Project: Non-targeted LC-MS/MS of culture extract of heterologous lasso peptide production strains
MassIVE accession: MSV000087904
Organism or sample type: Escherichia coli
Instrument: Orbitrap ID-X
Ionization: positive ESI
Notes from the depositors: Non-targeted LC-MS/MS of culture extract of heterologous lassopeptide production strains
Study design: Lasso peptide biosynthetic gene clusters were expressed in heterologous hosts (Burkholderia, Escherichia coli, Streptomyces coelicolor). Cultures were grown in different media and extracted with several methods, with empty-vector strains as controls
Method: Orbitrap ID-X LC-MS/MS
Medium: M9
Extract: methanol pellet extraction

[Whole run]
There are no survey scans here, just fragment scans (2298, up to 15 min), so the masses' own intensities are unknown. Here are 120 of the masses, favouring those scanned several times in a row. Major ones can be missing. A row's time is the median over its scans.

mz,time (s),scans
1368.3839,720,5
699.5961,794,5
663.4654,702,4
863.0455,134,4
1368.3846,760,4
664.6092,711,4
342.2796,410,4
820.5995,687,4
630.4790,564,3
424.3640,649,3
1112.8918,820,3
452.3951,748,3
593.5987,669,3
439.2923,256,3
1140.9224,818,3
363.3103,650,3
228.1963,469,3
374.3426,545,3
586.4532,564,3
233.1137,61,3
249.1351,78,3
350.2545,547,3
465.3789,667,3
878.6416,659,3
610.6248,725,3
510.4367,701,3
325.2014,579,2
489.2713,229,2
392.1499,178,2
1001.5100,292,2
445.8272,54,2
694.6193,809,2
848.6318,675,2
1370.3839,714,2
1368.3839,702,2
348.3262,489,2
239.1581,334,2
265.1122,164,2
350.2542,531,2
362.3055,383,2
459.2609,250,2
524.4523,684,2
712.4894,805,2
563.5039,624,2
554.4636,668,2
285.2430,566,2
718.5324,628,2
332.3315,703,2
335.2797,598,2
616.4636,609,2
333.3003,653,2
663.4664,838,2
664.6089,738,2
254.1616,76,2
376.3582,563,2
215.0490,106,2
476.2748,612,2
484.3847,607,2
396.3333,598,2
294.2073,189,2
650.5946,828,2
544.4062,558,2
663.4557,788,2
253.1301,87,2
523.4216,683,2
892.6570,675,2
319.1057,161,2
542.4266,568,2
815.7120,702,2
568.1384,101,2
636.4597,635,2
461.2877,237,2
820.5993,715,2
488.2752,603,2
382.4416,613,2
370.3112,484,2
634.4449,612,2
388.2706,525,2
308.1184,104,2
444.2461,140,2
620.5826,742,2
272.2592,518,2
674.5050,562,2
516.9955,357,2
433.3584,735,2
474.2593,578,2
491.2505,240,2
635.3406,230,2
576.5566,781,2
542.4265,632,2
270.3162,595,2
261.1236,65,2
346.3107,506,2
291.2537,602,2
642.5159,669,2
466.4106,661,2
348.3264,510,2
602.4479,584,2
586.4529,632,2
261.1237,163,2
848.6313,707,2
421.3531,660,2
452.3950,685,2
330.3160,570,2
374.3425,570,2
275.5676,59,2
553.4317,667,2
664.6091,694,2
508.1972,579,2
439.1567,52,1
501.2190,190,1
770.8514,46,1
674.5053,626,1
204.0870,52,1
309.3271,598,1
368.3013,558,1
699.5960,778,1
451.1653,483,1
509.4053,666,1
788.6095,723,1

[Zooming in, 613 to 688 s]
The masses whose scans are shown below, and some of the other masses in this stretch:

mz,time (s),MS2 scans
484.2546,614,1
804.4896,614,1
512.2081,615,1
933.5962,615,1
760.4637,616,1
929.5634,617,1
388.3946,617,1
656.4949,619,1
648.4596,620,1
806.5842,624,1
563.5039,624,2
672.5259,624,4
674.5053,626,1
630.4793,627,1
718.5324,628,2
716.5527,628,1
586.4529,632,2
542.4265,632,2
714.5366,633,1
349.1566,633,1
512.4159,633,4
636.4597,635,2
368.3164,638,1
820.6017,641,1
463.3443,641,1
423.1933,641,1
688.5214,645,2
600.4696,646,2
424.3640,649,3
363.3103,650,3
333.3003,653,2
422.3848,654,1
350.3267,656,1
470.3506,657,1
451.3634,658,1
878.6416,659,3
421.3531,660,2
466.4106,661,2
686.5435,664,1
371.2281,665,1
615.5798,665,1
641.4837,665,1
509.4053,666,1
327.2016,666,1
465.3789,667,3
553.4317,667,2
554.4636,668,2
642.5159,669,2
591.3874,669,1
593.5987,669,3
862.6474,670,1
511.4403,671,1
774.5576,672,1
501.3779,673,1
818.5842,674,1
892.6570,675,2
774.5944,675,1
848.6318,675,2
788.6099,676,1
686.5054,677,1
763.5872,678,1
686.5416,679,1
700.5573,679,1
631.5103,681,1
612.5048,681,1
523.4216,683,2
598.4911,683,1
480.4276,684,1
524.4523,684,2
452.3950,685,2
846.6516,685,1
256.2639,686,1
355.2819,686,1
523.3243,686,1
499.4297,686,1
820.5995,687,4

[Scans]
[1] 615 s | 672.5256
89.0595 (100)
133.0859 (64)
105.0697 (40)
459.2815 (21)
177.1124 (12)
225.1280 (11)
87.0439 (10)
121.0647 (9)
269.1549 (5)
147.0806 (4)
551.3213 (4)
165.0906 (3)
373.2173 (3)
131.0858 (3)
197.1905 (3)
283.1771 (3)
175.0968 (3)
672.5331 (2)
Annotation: C34H74NO11+; most likely C34H70O11 as [M+NH4]+. No structure assigned. Class: Organooxygen compounds.
Peak assignments: m/z 87.0439 C4H7O2+; m/z 89.0595 C4H9O2+; m/z 105.0697 C8H9+; m/z 121.0647 C8H9O+; m/z 133.0859 C6H13O3+; m/z 147.0806 C10H11O+; m/z 177.1124 C8H17O4+; m/z 225.1280 C16H17O+; m/z 672.5331 C34H74NO11+ precursor
Possible structures for C34H70O11 [M+NH4]+ (probability): CCCCCCCCCCCCCCOCCOCCOCCOCCOCCOCCOCCOCCOCCOCCO 28%; CCCCCCCCCCCCC(C)OCCOCCOCCOCCOCCOCCOCCOCCOCCOCCO (in silico) 5%; something else 67%

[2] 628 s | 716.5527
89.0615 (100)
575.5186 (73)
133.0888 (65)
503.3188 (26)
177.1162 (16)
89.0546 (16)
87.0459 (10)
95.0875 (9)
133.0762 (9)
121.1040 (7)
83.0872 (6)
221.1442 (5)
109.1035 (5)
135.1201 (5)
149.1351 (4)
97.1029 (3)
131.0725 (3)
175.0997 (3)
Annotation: Ion formula probably C36H78NO12+.

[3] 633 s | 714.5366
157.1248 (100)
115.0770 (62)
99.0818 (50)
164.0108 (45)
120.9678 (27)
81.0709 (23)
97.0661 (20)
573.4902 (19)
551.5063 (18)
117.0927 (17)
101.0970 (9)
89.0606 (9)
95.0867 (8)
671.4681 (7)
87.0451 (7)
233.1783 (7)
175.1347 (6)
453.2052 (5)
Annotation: Ion formula probably C36H76NO12+. This ion alone may not settle the call. Some main peaks are unassigned, so the spectrum may be mixed.

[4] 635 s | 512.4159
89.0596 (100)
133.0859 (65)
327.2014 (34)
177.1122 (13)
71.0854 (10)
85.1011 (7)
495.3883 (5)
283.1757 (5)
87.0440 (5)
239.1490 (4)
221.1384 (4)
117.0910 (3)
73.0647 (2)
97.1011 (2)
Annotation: Tentatively Dodecylheptaglycol, CCCCCCCCCCCCOCCOCCOCCOCCOCCOCCOCCO or a related isomer (C26H54O8, [M+NH4]+). Class: Organooxygen compounds.
Peak assignments: m/z 71.0854 C5H11+; m/z 85.1011 C6H13+; m/z 87.0440 C4H7O2+; m/z 89.0596 C4H9O2+; m/z 133.0859 C6H13O3+; m/z 177.1122 C8H17O4+; m/z 239.1490 C10H23O6+; m/z 283.1757 C12H27O7+; m/z 327.2014 C14H31O8+; m/z 495.3883 C26H55O8+ (loss of NH3)

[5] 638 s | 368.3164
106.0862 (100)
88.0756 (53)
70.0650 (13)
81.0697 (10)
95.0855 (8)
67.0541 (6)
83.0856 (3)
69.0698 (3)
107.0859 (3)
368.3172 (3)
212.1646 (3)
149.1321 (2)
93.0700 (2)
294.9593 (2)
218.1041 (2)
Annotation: Tentatively the lipid FA 18:2 amide of diethanolamine (C22H41NO3, [M+H]+).
Peak assignments: m/z 67.0541 C5H7+; m/z 70.0650 C4H8N+; m/z 81.0697 C6H9+; m/z 88.0756 C4H10NO+; m/z 95.0855 C7H11+; m/z 106.0862 C4H12NO2+; m/z 368.3172 C22H42NO3+ precursor

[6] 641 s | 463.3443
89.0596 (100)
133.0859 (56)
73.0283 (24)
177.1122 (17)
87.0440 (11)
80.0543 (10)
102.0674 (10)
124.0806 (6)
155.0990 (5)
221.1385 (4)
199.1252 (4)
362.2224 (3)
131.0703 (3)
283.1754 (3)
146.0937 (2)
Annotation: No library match. Formula: undetermined. Fragments with one fitting formula: 133.0859 C6H13O3+, 89.0596 C4H9O2+, 87.0440 C4H7O2+, 73.0283 C3H5O2+. Commonly read as 133.0859 (polyethylene glycol unit), 89.0596 (polyethylene glycol unit), though other structures fit.

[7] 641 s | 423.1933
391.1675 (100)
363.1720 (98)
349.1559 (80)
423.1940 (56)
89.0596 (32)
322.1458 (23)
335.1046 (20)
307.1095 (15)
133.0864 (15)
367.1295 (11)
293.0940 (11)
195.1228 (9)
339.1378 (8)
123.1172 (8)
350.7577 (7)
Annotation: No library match. Formula: undetermined. Neutral losses: C4H8 to 367.1295, C2H4O2 to 363.1720. Fragments with one fitting formula: 133.0864 C6H13O3+, 123.1172 C9H15+, 89.0596 C4H9O2+. Commonly read as 89.0596 (polyethylene glycol unit), though other structures fit.

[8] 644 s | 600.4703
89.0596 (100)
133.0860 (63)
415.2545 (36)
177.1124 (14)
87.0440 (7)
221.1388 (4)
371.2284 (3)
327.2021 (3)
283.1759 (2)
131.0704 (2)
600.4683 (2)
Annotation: Likely Polidocanol, CCCCCCCCCCCCOCCOCCOCCOCCOCCOCCOCCOCCOCCO or a close isomer (C30H62O10, [M+NH4]+). Class: Organooxygen compounds.
Peak assignments: m/z 87.0440 C4H7O2+; m/z 89.0596 C4H9O2+; m/z 133.0860 C6H13O3+; m/z 177.1124 C8H17O4+; m/z 415.2545 C18H39O10+; m/z 600.4683 C30H66NO10+ precursor

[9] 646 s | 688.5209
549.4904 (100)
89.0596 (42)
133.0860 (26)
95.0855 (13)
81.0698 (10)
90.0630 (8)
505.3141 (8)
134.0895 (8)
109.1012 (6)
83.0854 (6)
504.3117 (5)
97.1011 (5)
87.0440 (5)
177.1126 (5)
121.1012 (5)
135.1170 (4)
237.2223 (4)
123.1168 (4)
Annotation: Ion formula probably C34H74NO12+. This scan alone may not settle the call.

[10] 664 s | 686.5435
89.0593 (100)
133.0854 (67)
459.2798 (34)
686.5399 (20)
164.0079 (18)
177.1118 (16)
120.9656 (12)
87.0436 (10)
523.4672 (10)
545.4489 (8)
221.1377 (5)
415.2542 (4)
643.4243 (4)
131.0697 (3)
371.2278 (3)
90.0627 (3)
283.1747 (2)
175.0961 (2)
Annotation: C35H76NO11+; most likely C35H72O11 as [M+NH4]+. No structure assigned. This scan alone may not settle the call.
Peak assignments: m/z 87.0436 C4H7O2+; m/z 89.0593 C4H9O2+; m/z 133.0854 C6H13O3+; m/z 177.1118 C8H17O4+; m/z 221.1377 C10H21O5+; m/z 415.2542 C18H39O10+; m/z 459.2798 C20H43O11+; m/z 686.5399 C35H76NO11+ precursor
Possible structures for C35H72O11 [M+NH4]+ (probability): CCCCCCCCCCCCCCCOCCOCCOCCOCCOCCOCCOCCOCCOCCOCCO 27%; CCCCCCCCCCCCCC(C)OCCOCCOCCOCCOCCOCCOCCOCCOCCOCCO (in silico) 3%; something else 70%

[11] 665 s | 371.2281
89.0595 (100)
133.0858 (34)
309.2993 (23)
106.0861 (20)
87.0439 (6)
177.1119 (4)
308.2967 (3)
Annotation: [M+H]+ of C16H34O9; best candidate, uncertain: Octaethylene glycol, OCCOCCOCCOCCOCCOCCOCCOCCO. Class: Organooxygen compounds.
Peak assignments: m/z 87.0439 C4H7O2+; m/z 89.0595 C4H9O2+; m/z 133.0858 C6H13O3+
Possible structures for C16H34O9 [M+H]+ (probability): Octaethylene glycol, OCCOCCOCCOCCOCCOCCOCCOCCO 59%; something else 41%

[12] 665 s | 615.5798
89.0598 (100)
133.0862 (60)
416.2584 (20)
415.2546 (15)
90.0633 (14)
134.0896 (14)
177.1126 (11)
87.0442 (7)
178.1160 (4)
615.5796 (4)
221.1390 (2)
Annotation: Likely CCCCCCCCCCCCCCCCCC(=O)NCCNC(=O)CCCCCCCCCCCCCCCCC or a close isomer (C38H76N2O2, [M+Na]+). Class: Fatty Acyls. This ion alone may not settle the call.
Peak assignments: m/z 87.0442 C4H7O2+; m/z 615.5796 C38H76N2NaO2+ precursor

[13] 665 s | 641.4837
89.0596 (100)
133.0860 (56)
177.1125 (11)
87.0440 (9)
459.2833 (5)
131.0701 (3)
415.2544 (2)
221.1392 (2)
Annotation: Tentatively C13-Alcohol-10-ethoxylate, CCCCCCCCCCCCCOCCOCCOCCOCCOCCOCCOCCOCCOCCOCCO or a related isomer (C33H68O11, [M+H]+). Class: Organooxygen compounds.
Peak assignments: m/z 87.0440 C4H7O2+; m/z 89.0596 C4H9O2+; m/z 133.0860 C6H13O3+; m/z 177.1125 C8H17O4+
Possible structures for C33H68O11 [M+H]+ (probability): C13-Alcohol-10-ethoxylate, CCCCCCCCCCCCCOCCOCCOCCOCCOCCOCCOCCOCCOCCOCCO 34%; CC(C)CCCCCCCCCCOCCOCCOCCOCCOCCOCCOCCOCCOCCOCCO 3%; something else 63%

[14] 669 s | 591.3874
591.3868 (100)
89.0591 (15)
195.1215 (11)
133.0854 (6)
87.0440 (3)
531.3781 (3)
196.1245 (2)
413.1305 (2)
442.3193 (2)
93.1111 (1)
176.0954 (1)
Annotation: C29H60KO9+; most likely C29H60O9 as [M+K]+. No structure assigned. This ion alone may not settle the call.
Peak assignments: m/z 87.0440 C4H7O2+; m/z 89.0591 C4H9O2+; m/z 133.0854 C6H13O3+; m/z 442.3193 C27H47KO2+•; m/z 591.3868 C29H60KO9+ precursor

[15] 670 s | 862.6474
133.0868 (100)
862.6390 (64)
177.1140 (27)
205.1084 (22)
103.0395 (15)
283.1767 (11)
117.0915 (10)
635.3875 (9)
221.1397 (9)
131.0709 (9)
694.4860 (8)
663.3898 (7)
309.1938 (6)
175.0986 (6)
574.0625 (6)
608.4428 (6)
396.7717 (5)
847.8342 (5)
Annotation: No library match. Formula: undetermined. Fragments with one fitting formula: 117.0915 C6H13O2+, 103.0395 C4H7O3+.

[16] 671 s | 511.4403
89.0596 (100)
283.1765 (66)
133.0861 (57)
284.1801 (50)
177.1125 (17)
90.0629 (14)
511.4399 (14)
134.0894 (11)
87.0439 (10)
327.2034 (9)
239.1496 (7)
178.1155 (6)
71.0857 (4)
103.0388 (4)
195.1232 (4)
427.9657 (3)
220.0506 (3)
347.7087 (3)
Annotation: C27H60NO7+; most likely C27H56O7 as [M+NH4]+. No structure assigned. What was isolated is the M+1 isotope of that ion.

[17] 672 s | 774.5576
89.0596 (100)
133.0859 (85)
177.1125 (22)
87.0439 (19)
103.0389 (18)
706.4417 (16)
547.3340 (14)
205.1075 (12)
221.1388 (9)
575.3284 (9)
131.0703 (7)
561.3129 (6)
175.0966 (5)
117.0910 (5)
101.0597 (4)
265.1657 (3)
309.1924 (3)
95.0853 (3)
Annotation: Ion formula probably C38H80NO14+.
Peak assignments: m/z 87.0439 C4H7O2+; m/z 89.0596 C4H9O2+; m/z 103.0389 C4H7O3+; m/z 117.0910 C6H13O2+; m/z 131.0703 C6H11O3+; m/z 133.0859 C6H13O3+; m/z 175.0966 C8H15O4+; m/z 177.1125 C8H17O4+; m/z 205.1075 C9H17O5+; m/z 221.1388 C10H21O5+; m/z 547.3340 C24H51O13+; m/z 561.3129 C24H49O14+; m/z 575.3284 C25H51O14+
Possible structures for C38H76O14 [M+NH4]+ (probability): CCCCCCCCCCCCCCOCCOCCOCCOCCOCCOCCOCCOCCOCCOCCOCCOCC(=O)O 12%; CCCCCCCCCCCCCOCCOCCOCCOCCOCCOCCOCCOCCOCCOCCOCCOCC(=O)OC 5%; CCCCCCCCCCCCCCOC(=O)COCCOCCOCCOCCOCCOCCOCCOCCOCCOCCOCCO (in silico) 5%; CCCCCCCCCCOCCOCCOCCOCCOCCOCCOCCOCCOCCOCCOCCOCC(=O)OC(C)(C)C 4%; something else 74%

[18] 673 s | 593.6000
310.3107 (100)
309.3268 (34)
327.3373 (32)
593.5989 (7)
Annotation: Appears at about the same time as scan 12, and together they fit one molecule, C38H76N2O2, as [M+Na]+ there and [M+H]+ here. Likely CCCCCCCCCCCCCCCCCC(=O)NCCNC(=O)CCCCCCCCCCCCCCCCC or a close isomer (C38H76N2O2, [M+H]+). Class: Fatty Acyls.
Peak assignments: m/z 309.3268 C20H41N2+; m/z 310.3107 C20H40NO+; m/z 327.3373 C20H43N2O+; m/z 593.5989 C38H77N2O2+ precursor

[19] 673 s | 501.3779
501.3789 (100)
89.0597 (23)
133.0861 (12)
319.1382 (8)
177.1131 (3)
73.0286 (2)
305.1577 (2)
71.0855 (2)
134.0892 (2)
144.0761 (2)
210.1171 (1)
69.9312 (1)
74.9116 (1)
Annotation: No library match. Formula: undetermined. Fragments with one fitting formula: 144.0761 C5H10N3O2+, 133.0861 C6H13O3+, 89.0597 C4H9O2+, 73.0286 C3H5O2+, 71.0855 C5H11+. Commonly read as 133.0861 (polyethylene glycol unit), 89.0597 (polyethylene glycol unit), though other structures fit.

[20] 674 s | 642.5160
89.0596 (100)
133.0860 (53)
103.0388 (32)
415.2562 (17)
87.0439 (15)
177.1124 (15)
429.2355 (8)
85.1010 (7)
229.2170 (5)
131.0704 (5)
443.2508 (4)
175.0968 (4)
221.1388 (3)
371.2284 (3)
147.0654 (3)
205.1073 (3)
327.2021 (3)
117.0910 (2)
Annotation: C33H72NO10+; most likely C33H68O10 as [M+NH4]+. No structure assigned.
Peak assignments: m/z 85.1010 C6H13+; m/z 87.0439 C4H7O2+; m/z 89.0596 C4H9O2+; m/z 103.0388 C4H7O3+; m/z 131.0704 C6H11O3+; m/z 133.0860 C6H13O3+; m/z 177.1124 C8H17O4+; m/z 229.2170 C14H29O2+
Possible structures for C33H68O10 [M+NH4]+ (probability): CCCCCCCCCCCCCCCOCCOCCOCCOCCOCCOCCOCCOCCOCCO 46%; CCCCCCCCCCCCCC(C)OCCOCCOCCOCCOCCOCCOCCOCCOCCO (in silico) 3%; something else 51%

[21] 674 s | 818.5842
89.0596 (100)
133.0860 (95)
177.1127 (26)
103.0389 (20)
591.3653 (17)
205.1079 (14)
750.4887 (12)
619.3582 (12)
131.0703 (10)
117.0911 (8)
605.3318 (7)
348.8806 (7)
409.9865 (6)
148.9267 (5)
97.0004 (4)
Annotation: Likely CCCCCCCCCCCCCC(=O)OCCOCCOCCOCCOCCOCCOCCOCCOCCOCCOCCOCCOCCO or a close isomer (C40H80O15, [M+NH4]+). Class: Fatty Acyls. This scan alone may not settle the call.
Peak assignments: m/z 89.0596 C4H9O2+; m/z 103.0389 C4H7O3+; m/z 117.0911 C6H13O2+; m/z 131.0703 C6H11O3+; m/z 133.0860 C6H13O3+; m/z 177.1127 C8H17O4+

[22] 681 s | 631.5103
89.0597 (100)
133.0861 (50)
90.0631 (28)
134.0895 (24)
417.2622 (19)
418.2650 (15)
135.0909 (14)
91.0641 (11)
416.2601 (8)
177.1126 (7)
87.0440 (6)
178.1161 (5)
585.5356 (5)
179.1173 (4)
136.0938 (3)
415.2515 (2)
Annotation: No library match. Formula: undetermined. Fragments with one fitting formula: 133.0861 C6H13O3+, 89.0597 C4H9O2+, 87.0440 C4H7O2+. Commonly read as 133.0861 (polyethylene glycol unit), 89.0597 (polyethylene glycol unit), though other structures fit.

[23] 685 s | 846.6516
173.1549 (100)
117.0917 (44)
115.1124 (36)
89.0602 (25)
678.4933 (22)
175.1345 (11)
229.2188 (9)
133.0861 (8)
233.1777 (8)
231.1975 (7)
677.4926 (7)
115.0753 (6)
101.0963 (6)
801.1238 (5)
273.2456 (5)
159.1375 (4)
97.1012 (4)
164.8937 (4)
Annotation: Ion formula probably C43H92NO14+. This scan alone may not settle the call.

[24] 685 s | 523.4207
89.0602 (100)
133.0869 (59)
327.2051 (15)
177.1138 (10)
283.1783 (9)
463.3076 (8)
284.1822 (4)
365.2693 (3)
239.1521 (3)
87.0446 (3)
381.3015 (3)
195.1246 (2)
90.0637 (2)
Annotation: C28H59O8+; most likely C28H58O8 as [M+H]+. No structure assigned. This scan alone may not settle the call.
Possible structures for C28H58O8 [M+H]+ (probability): CCCCCCCCCCCCCCOCCOCCOCCOCCOCCOCCOCCO 43%; something else 57%

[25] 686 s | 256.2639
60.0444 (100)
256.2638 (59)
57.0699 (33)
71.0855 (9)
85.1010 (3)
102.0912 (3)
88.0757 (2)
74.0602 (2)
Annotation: Likely N-tetradecylacetamide, CCCCCCCCCCCCCCNC(C)=O or a close isomer (C16H33NO, [M+H]+).
Peak assignments: m/z 57.0699 C4H9+; m/z 60.0444 C2H6NO+; m/z 71.0855 C5H11+; m/z 256.2638 C16H34NO+ precursor

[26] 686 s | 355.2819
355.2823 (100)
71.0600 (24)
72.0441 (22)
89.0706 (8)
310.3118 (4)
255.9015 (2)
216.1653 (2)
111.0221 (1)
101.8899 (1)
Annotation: Ion formula probably C19H40NaO4+. This ion alone may not settle the call.

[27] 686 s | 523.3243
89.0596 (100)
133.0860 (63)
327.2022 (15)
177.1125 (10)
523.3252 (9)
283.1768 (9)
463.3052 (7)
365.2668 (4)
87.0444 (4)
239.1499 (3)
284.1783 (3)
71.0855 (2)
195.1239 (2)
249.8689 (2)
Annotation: C27H48NaO8+; most likely C27H48O8 as [M+Na]+. No structure assigned.
Peak assignments: m/z 327.2022 C14H31O8+; m/z 463.3052 C27H43O6+; m/z 523.3252 C27H48NaO8+ precursor
Possible structures for C27H48O8 [M+Na]+ (probability): 2,3-diacetyloxypropyl 12-acetyloxyoctadecanoate, CCCCCCC(CCCCCCCCCCC(=O)OCC(COC(C)=O)OC(C)=O)OC(C)=O 24%; 1,3-diacetyloxypropan-2-yl 12-acetyloxyoctadecanoate, CCCCCCC(CCCCCCCCCCC(=O)OC(COC(C)=O)COC(C)=O)OC(C)=O 7%; 1,3-diacetyloxypropan-2-yl 10-acetyloxyoctadecanoate, CCCCCCCCC(CCCCCCCCC(=O)OC(COC(C)=O)COC(C)=O)OC(C)=O 7%; 1,3-diacetyloxypropan-2-yl 9-acetyloxyoctadecanoate, CCCCCCCCCC(CCCCCCCC(=O)OC(COC(C)=O)COC(C)=O)OC(C)=O 5%; 2,3-diacetyloxypropyl 3-acetyloxyoctadecanoate, CCCCCCCCCCCCCCCC(CC(=O)OCC(COC(C)=O)OC(C)=O)OC(C)=O 5%; something else 52%

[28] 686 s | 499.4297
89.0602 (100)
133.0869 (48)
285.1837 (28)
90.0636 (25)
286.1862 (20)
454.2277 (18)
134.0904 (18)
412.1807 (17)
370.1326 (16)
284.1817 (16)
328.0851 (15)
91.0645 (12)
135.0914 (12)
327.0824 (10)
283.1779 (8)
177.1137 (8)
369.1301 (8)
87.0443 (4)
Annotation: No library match. Formula: undetermined. Fragments with one fitting formula: 135.0914 C8H11N2+, 89.0602 C4H9O2+. Commonly read as 89.0602 (polyethylene glycol unit), though other structures fit.

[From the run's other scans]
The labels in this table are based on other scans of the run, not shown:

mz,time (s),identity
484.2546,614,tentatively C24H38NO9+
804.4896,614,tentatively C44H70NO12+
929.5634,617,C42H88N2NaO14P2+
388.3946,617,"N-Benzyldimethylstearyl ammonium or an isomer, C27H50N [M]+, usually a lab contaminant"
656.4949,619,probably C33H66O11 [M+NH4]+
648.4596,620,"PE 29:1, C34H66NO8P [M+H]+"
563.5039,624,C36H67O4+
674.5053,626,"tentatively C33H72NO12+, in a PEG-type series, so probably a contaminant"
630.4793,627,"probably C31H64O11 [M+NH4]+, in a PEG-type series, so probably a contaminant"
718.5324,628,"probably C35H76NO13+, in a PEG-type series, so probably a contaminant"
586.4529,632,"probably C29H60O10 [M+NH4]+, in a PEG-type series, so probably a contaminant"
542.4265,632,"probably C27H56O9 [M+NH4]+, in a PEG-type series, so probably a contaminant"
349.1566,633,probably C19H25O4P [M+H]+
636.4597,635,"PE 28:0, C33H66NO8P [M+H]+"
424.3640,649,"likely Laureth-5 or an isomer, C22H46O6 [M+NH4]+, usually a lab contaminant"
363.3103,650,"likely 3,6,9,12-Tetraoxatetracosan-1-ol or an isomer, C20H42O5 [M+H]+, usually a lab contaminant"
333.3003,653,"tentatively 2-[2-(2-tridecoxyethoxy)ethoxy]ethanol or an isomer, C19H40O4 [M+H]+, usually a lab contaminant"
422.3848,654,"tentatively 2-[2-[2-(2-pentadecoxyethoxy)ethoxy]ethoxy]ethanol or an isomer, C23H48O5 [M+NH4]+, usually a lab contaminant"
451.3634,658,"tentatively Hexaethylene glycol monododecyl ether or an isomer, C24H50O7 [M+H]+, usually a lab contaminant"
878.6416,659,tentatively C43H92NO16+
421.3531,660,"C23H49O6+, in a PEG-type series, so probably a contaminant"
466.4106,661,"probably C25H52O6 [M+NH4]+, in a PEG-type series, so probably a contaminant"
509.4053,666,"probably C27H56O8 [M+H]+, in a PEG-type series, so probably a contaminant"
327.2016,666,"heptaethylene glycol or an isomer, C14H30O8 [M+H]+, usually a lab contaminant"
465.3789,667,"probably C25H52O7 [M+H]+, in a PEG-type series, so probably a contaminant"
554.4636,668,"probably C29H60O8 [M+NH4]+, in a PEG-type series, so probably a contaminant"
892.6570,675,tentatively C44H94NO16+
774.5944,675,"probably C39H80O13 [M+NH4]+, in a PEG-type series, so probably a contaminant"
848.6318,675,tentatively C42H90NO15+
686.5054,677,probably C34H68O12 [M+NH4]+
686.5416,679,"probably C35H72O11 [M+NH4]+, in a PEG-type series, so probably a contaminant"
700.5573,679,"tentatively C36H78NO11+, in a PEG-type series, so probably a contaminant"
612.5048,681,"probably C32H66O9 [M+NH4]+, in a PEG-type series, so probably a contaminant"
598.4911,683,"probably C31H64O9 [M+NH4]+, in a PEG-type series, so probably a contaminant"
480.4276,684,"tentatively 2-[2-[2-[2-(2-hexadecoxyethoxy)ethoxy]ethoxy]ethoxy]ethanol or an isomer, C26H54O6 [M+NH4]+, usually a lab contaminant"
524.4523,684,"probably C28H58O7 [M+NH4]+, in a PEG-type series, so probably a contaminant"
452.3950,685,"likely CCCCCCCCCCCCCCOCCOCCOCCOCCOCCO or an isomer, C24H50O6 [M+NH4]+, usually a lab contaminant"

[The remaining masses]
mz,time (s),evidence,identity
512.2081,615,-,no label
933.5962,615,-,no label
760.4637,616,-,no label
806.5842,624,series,"likely a PEG-type polymer or detergent, one of a series with steps of C2H4O"
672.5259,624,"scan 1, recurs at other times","probably C34H70O11 [M+NH4]+ (perhaps background, or a peak's tail)"
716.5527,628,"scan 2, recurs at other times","tentatively C36H78NO12+ (perhaps background, or a peak's tail)"
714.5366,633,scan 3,tentatively C36H76NO12+ (the spectrum may be mixed)
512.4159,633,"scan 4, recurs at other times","tentatively Dodecylheptaglycol or an isomer, C26H54O8 [M+NH4]+, usually a lab contaminant (perhaps background, or a peak's tail)"
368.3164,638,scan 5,"tentatively FA 18:2 amide of diethanolamine, C22H41NO3 [M+H]+, usually a lab contaminant"
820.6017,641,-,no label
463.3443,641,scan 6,no label
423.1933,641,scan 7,no label
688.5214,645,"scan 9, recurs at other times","tentatively C34H74NO12+ (perhaps background, or a peak's tail)"
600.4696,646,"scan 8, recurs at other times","likely Polidocanol or an isomer, C30H62O10 [M+NH4]+, usually a lab contaminant (perhaps background, or a peak's tail)"
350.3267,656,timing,"probably [M+NH4]+ of the molecule that gives 333.3003 (tentatively 2-[2-(2-tridecoxyethoxy)ethoxy]ethanol or an isomer), usually a lab contaminant"
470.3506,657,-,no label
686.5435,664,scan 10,"probably C35H72O11 [M+NH4]+, in a PEG-type series, so probably a contaminant"
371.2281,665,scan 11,"tentatively Octaethylene glycol, C16H34O9 [M+H]+, usually a lab contaminant"
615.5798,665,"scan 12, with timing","probably [M+Na]+ of the molecule that gives 593.5987 (C38H76N2O2), usually a lab contaminant"
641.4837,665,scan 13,"tentatively C13-Alcohol-10-ethoxylate or an isomer, C33H68O11 [M+H]+, usually a lab contaminant"
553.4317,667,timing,probably [M+H]+ of the molecule that gives 591.3874 (C29H60O9)
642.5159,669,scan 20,"probably C33H68O10 [M+NH4]+, in a PEG-type series, so probably a contaminant"
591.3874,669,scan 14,probably C29H60O9 [M+K]+
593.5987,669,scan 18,"likely CCCCCCCCCCCCCCCCCC(=O)NCCNC(=O)CCCCCCCCCCCCCCCCC or an isomer, C38H76N2O2 [M+H]+, usually a lab contaminant"
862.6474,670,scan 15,no label
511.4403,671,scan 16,perhaps an isotope peak of C27H60NO7+
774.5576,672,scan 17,tentatively C38H80NO14+
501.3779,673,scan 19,no label
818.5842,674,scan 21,"likely CCCCCCCCCCCCCC(=O)OCCOCCOCCOCCOCCOCCOCCOCCOCCOCCOCCOCCOCCO or an isomer, C40H80O15 [M+NH4]+, usually a lab contaminant"
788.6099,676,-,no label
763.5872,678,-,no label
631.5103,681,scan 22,no label
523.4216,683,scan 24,probably C28H58O8 [M+H]+
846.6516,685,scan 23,tentatively C43H92NO14+
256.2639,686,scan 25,"likely N-tetradecylacetamide or an isomer, C16H33NO [M+H]+, usually a lab contaminant"
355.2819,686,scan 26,tentatively C19H40NaO4+
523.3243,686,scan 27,probably C27H48O8 [M+Na]+
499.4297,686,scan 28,no label
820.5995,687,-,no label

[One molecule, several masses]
- At 653 s, 2 masses probably come from one molecule, tentatively 2-[2-(2-tridecoxyethoxy)ethoxy]ethanol or an isomer (C19H40O4), usually a lab contaminant: 333.3003 [M+H]+ and 350.3267 [M+NH4]+.
- At 669 s, 2 masses probably come from one molecule, C29H60O9: 591.3874 [M+K]+ and 553.4317 [M+H]+.
- At 669 s, 2 masses probably come from one molecule, likely CCCCCCCCCCCCCCCCCC(=O)NCCNC(=O)CCCCCCCCCCCCCCCCC or an isomer (C38H76N2O2), usually a lab contaminant: 593.5987 [M+H]+ and 615.5798 [M+Na]+.